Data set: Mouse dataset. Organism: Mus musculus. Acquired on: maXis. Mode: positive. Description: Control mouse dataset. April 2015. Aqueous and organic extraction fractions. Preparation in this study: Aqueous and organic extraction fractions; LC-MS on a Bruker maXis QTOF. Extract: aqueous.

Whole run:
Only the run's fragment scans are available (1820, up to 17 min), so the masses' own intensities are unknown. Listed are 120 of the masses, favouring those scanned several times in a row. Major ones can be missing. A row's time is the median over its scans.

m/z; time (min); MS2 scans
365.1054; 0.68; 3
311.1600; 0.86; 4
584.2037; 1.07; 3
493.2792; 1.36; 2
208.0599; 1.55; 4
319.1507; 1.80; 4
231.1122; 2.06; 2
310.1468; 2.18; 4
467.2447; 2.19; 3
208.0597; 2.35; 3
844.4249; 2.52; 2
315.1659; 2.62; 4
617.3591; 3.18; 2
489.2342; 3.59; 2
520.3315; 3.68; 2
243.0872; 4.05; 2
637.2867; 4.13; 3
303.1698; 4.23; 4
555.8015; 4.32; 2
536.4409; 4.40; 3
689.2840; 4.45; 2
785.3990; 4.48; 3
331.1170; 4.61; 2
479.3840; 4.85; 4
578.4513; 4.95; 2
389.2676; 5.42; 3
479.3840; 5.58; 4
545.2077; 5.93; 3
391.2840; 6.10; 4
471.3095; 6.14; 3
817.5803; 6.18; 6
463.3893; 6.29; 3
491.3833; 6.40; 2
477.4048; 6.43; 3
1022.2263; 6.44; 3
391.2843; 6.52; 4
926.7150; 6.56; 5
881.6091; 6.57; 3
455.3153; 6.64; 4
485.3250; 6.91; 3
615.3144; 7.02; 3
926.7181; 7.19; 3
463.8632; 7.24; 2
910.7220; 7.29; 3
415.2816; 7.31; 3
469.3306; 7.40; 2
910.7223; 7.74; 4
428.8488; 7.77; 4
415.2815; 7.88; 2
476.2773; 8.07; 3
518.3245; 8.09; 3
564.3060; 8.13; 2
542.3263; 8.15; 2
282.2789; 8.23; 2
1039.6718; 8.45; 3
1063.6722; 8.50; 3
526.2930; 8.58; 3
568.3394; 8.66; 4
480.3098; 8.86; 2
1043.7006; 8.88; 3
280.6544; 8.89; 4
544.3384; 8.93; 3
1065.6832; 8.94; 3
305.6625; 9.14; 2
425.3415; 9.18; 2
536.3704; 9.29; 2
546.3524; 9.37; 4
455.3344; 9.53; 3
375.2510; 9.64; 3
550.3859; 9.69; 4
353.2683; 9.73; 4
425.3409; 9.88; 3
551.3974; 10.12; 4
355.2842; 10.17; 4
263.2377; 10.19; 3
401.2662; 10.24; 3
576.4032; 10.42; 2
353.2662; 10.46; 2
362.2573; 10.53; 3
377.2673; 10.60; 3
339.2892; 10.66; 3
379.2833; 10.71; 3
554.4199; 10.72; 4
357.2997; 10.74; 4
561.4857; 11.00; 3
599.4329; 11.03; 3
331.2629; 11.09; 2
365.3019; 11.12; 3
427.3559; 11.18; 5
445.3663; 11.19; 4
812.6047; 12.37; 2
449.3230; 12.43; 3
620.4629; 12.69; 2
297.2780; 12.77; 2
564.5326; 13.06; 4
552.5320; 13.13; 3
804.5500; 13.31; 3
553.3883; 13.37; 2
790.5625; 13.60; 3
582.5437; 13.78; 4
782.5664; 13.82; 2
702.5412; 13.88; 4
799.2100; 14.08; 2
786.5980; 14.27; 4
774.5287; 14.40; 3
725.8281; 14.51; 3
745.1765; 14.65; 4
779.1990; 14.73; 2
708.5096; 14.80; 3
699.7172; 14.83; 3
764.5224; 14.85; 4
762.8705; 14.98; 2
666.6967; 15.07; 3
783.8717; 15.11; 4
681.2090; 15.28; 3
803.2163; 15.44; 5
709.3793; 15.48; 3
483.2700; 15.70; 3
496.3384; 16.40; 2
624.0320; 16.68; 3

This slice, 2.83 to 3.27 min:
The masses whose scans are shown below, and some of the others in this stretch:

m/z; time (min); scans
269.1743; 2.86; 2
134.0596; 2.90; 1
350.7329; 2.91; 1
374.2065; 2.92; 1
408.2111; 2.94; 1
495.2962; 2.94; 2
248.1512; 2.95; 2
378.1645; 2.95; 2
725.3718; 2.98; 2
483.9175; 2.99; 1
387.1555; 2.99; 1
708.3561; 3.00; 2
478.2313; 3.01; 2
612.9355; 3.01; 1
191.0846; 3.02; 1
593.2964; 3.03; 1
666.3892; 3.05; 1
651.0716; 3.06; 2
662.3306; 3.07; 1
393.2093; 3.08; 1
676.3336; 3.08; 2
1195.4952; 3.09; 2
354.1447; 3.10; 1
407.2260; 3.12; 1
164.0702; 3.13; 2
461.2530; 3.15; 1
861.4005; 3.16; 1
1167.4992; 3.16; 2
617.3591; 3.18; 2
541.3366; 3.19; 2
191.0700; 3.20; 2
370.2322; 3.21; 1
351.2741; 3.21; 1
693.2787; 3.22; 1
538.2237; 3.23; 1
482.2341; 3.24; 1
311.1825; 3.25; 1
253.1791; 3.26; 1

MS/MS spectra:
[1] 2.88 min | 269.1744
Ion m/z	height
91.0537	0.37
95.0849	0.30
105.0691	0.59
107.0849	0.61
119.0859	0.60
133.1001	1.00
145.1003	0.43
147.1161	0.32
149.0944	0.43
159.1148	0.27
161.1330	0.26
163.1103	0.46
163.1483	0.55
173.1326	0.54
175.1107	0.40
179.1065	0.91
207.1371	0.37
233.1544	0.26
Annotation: The ion is C15H25O4+. (p = 1.00).
Chance of each structure for C15H24O4 [M+H]+: Deoxydihydro-artemisinin, CC1CCC2C(C)C(O)OC3OC4(C)CCC1C32O4 0.06 | CC1CCC2C(C)COC3OC4(C)CCC1C32OO4 0.04 | not listed 0.90
Peaks: 207.1371: C13H19O2+ | 179.1065: C11H15O2+ | 175.1107: C12H15O+ | 173.1326: C13H17+ | 163.1483: C12H19+ | 163.1103: C11H15O+ | 147.1161: C11H15+ | 145.1003: C11H13+ | 133.1001: C10H13+ | 119.0859: C9H11+ | 107.0849: C8H11+ | 105.0691: C8H9+ | 95.0849: C7H11+ | 91.0537: C7H7+

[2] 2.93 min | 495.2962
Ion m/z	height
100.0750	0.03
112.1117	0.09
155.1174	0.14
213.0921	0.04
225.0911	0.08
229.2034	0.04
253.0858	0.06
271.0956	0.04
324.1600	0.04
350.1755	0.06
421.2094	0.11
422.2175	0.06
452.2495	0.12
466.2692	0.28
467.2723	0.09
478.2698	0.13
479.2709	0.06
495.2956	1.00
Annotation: Likely formula C28H38N4O4 ([M+H]+, ion C28H39N4O4+). (p = 0.76).
Chance of each structure for C28H38N4O4 [M+H]+: O=C1CC2NCCCNCCCCN(CCCN1)C(=O)CCc1ccc(O)c(c1)Oc1ccc2cc1 (in silico) 0.17 | not listed 0.83
Peaks: 495.2956: C28H39N4O4+ precursor | 478.2698: C28H36N3O4+ | 466.2692: C27H36N3O4+ | 422.2175: C25H30N2O4+• | 421.2094: C25H29N2O4+ | 324.1600: C20H22NO3+ | 253.0858: C16H13O3+ | 225.0911: C15H13O2+ | 155.1174: C8H15N2O+ | 112.1117: C7H14N+ | 100.0750: C5H10NO+

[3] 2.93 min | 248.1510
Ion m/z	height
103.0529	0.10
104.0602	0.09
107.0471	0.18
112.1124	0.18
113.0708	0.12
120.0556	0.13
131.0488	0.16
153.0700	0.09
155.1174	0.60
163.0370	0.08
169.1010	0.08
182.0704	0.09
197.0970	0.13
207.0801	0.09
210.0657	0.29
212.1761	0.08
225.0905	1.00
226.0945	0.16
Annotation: Fragments with one fitting formula: 155.1174 C8H15N2O+, 113.0708 C5H9N2O+, 112.1124 C7H14N+. No confident formula. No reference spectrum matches.

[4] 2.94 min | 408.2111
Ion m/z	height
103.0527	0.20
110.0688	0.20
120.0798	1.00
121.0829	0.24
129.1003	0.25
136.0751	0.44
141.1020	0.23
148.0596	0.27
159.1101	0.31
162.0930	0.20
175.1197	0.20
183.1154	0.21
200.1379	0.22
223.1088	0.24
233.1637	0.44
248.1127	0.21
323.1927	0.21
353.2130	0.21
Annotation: Fragments with one fitting formula: 141.1020 C7H13N2O+, 120.0798 C8H10N+. No confident formula. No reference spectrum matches.

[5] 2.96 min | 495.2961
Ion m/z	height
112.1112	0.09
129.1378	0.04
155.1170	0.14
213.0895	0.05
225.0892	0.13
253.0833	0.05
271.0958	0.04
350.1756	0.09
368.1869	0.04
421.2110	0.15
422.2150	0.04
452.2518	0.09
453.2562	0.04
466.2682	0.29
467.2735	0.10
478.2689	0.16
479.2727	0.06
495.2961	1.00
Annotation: Likely formula C28H38N4O4 ([M+H]+, ion C28H39N4O4+). (p = 0.75).
Chance of each structure for C28H38N4O4 [M+H]+: O=C1CC2NCCCNCCCCN(CCCN1)C(=O)CCc1ccc(O)c(c1)Oc1ccc2cc1 (in silico) 0.17 | not listed 0.83
Peaks: 495.2961: C28H39N4O4+ precursor | 478.2689: C28H36N3O4+ | 466.2682: C27H36N3O4+ | 452.2518: C26H34N3O4+ | 421.2110: C25H29N2O4+ | 368.1869: C25H24N2O+• | 253.0833: C14H11N3O2+• | 225.0892: C15H13O2+ | 213.0895: C14H13O2+ | 155.1170: C8H15N2O+ | 129.1378: C7H17N2+ | 112.1112: C7H14N+

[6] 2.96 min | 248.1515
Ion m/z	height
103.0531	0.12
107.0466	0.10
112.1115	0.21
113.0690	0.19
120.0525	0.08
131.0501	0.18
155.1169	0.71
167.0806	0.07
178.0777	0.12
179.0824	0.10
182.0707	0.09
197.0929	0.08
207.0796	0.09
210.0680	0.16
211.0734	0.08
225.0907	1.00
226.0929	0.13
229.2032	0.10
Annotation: Fragments with one fitting formula: 112.1115 C7H14N+. No confident formula. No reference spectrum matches.

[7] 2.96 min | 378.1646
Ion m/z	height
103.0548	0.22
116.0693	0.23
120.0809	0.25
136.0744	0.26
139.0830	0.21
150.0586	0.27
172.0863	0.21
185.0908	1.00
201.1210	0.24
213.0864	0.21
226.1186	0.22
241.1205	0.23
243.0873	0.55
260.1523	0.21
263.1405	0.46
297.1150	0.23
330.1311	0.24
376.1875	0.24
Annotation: Fragments with one fitting formula: 120.0809 C8H10N+, 116.0693 C5H10NO2+, 103.0548 C8H7+. No confident formula. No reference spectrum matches.

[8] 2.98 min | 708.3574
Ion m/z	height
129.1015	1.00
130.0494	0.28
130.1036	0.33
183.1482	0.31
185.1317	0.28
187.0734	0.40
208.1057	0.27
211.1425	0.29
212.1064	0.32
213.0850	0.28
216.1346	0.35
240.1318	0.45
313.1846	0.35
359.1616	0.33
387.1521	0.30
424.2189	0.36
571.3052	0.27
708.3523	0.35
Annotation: Fragments with one fitting formula: 130.0494 C5H8NO3+. No confident formula. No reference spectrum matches.

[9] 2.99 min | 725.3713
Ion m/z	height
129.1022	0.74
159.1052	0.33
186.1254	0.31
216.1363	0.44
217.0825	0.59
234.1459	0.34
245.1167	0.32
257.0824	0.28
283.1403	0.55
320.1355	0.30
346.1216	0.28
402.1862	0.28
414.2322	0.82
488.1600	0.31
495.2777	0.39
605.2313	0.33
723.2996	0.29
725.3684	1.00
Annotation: Formula C40H46F2N8O3 ([M+H]+), rings plus double bonds: 21. No structure assigned.
Peaks: 725.3684: C40H47F2N8O3+ precursor | 488.1600: C25H20F2N7O2+ | 129.1022: C6H13N2O+

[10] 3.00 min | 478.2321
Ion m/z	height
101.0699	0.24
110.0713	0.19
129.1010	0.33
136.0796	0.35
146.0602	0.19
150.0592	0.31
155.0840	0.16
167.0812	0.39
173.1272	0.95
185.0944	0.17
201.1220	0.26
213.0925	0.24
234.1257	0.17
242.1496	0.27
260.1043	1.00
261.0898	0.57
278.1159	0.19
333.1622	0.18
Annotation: Fragments with one fitting formula: 155.0840 C12H11+, 101.0699 C4H9N2O+. No confident formula. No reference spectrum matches.

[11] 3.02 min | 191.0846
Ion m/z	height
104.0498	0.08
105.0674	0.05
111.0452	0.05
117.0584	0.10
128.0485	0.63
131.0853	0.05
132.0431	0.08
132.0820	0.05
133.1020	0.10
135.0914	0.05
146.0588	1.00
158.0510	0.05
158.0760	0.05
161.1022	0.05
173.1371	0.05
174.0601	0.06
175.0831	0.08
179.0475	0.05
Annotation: Ion formula probably C7H15N2O2S+. This spectrum alone may not be enough to confirm it. Some main peaks are unassigned, so the spectrum may be mixed.

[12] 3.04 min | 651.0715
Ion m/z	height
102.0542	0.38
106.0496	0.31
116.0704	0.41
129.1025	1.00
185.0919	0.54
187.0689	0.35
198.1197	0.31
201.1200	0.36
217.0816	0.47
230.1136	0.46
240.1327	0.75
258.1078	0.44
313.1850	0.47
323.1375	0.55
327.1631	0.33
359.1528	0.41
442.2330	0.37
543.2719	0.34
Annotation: Fragments with one fitting formula: 129.1025 C6H13N2O+, 116.0704 C5H10NO2+, 106.0496 C3H8NO3+, 102.0542 C4H8NO2+. No confident formula. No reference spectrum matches.

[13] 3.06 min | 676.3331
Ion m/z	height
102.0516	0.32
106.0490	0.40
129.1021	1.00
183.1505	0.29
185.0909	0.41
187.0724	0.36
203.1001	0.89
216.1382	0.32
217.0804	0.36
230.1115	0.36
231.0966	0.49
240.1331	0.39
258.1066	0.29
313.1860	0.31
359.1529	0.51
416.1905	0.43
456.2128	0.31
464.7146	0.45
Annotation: Fragments with one fitting formula: 129.1021 C6H13N2O+, 106.0490 C3H8NO3+. No confident formula. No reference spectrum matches.

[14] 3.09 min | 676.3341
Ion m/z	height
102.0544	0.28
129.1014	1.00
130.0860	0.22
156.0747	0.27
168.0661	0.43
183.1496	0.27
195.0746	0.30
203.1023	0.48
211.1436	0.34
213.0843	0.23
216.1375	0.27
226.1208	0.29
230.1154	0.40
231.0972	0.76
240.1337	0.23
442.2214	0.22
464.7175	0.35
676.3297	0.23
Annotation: Fragments with one fitting formula: 130.0860 C6H12NO2+, 102.0544 C4H8NO2+. No confident formula. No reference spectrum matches.

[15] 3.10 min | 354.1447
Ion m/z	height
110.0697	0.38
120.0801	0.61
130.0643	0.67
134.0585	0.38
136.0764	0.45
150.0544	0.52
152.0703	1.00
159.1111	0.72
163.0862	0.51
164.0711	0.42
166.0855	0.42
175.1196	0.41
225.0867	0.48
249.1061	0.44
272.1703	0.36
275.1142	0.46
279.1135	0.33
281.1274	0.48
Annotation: Fragments with one fitting formula: 152.0703 C8H10NO2+, 130.0643 C9H8N+, 120.0801 C8H10N+. No confident formula. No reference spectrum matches.

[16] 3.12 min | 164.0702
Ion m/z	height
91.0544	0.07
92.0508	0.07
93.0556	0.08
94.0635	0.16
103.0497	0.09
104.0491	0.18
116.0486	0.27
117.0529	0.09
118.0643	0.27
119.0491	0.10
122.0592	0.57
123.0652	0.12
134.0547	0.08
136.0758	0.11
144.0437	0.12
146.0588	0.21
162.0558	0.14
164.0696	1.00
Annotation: Likely formula C9H9NO2 ([M+H]+, ion C9H10NO2+). (p = 0.92).
Chance of each structure for C9H9NO2 [M+H]+: O=C1CCc2cccc(O)c2N1 0.24 | 5-hydroxy-3,4-dihydro-2(1h)-quinolinone, O=C1CCc2c(O)cccc2N1 0.11 | O=C1CCc2cc(O)ccc2N1 0.06 | not listed 0.59
Peaks: 164.0696: C9H10NO2+ precursor | 146.0588: C9H8NO+ | 136.0758: C8H10NO+ | 122.0592: C7H8NO+ | 119.0491: C8H7O+ | 118.0643: C8H8N+ | 116.0486: C8H6N+ | 104.0491: C7H6N+ | 91.0544: C7H7+

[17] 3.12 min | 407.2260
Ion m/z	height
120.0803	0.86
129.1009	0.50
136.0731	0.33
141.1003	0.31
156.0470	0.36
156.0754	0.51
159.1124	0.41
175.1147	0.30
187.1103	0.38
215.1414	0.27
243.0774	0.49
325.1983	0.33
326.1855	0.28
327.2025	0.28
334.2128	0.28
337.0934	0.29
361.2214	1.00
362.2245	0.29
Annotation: Fragments with one fitting formula: 156.0754 C6H10N3O2+, 120.0803 C8H10N+. No confident formula. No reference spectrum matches.

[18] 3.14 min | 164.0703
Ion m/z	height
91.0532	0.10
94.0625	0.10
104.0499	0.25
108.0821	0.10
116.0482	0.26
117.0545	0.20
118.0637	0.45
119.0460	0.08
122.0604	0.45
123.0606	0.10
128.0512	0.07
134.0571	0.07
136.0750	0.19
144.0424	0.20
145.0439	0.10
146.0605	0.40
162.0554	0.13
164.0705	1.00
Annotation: Ion formula probably C9H10NO2+. This spectrum alone may not be enough to confirm it.

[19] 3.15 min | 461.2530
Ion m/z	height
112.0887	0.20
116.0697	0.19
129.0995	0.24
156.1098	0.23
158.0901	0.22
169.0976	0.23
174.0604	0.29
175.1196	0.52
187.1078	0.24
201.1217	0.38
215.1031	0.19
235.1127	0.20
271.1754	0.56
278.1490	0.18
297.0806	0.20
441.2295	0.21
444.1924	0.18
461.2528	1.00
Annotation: Fragments with one fitting formula: 116.0697 C5H10NO2+. No confident formula. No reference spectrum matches.

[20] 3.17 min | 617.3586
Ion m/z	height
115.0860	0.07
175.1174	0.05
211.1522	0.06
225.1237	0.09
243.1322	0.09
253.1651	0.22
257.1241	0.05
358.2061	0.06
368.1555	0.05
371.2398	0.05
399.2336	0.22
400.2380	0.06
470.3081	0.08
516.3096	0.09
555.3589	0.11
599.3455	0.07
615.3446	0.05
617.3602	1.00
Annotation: Ion formula probably C26H49N8O9+. (p = 0.68).
Peaks: 617.3602: C26H49N8O9+ precursor | 599.3455: C26H47N8O8+ | 555.3589: C25H47N8O6+ | 516.3096: C22H42N7O7+ | 368.1555: C15H22N5O6+ | 253.1651: C12H21N4O2+ | 243.1322: C11H19N2O4+ | 225.1237: C11H17N2O3+ | 211.1522: C8H17N7+• | 175.1174: C6H15N4O2+ | 115.0860: C5H11N2O+

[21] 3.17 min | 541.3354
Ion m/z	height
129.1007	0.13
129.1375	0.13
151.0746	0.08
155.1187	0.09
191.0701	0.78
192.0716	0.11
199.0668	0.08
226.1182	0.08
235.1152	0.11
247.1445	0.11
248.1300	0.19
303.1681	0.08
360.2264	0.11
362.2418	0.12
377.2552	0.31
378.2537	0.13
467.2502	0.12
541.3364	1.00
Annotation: Fragments with one fitting formula: 129.1375 C7H17N2+. No confident formula. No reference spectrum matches.

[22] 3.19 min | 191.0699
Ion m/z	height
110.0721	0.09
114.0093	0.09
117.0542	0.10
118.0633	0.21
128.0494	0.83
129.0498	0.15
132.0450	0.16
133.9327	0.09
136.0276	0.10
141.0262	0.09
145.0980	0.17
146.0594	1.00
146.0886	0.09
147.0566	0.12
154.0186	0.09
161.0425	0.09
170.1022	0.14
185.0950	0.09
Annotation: Ion formula probably C11H11O3+. Some main peaks are unassigned, so the spectrum may be mixed.

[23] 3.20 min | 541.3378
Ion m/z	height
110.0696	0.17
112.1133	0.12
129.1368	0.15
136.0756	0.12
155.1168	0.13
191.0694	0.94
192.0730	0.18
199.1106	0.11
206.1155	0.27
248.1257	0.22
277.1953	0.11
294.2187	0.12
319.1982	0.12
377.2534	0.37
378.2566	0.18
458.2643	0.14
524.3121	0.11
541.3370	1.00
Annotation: Fragments with one fitting formula: 136.0756 C8H10NO+. No confident formula. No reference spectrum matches.

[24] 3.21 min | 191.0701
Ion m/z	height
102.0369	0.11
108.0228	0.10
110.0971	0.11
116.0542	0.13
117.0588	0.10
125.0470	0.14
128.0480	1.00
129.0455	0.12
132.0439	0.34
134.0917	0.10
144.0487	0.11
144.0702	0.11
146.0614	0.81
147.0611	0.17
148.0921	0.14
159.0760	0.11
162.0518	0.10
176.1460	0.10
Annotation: Ion formula probably C11H11O3+. Some main peaks are unassigned, so the spectrum may be mixed.

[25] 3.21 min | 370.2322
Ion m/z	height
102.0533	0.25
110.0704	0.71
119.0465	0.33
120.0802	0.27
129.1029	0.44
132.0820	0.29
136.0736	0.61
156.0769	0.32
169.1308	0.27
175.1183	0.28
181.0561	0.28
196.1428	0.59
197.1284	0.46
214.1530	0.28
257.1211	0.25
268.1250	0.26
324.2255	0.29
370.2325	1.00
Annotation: Precursor loses CH2O2 to 324.2255. Fragments with one fitting formula: 120.0802 C8H10N+, 110.0704 C5H8N3+. No confident formula. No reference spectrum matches.

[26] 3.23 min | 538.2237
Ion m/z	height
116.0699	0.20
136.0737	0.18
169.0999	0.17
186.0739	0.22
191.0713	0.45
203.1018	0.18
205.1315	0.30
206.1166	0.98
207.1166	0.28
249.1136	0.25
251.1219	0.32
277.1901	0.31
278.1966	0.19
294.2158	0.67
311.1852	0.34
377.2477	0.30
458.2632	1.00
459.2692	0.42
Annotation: Fragments with one fitting formula: 169.0999 C13H13+, 116.0699 C5H10NO2+. No confident formula. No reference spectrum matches.

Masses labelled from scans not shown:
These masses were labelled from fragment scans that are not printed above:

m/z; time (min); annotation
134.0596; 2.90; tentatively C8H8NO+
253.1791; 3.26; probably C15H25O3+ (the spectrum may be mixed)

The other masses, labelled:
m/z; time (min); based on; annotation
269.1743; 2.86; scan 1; C15H25O4+
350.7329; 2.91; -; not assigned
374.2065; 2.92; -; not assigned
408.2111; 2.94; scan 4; not assigned
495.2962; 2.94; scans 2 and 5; probably C28H38N4O4 [M+H]+
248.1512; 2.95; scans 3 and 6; not assigned
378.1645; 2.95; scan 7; not assigned
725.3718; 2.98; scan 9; probably C40H46F2N8O3 [M+H]+
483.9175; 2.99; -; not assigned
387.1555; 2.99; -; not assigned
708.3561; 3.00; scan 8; not assigned
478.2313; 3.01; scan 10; not assigned
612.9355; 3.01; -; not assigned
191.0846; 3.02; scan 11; tentatively C7H15N2O2S+ (the spectrum may be mixed)
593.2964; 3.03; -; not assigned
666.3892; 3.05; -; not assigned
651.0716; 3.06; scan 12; not assigned
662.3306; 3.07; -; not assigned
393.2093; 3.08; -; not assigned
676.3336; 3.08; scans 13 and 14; not assigned
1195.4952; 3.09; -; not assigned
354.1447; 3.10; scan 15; not assigned
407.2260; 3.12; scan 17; not assigned
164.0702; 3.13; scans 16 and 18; probably C9H9NO2 [M+H]+
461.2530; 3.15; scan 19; not assigned
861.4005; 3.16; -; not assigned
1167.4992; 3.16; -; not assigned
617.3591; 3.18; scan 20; tentatively C26H49N8O9+
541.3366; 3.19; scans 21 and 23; not assigned
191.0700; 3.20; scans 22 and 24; tentatively C11H11O3+ (the spectrum may be mixed)
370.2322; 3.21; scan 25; not assigned
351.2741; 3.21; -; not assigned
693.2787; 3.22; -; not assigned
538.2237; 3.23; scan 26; not assigned
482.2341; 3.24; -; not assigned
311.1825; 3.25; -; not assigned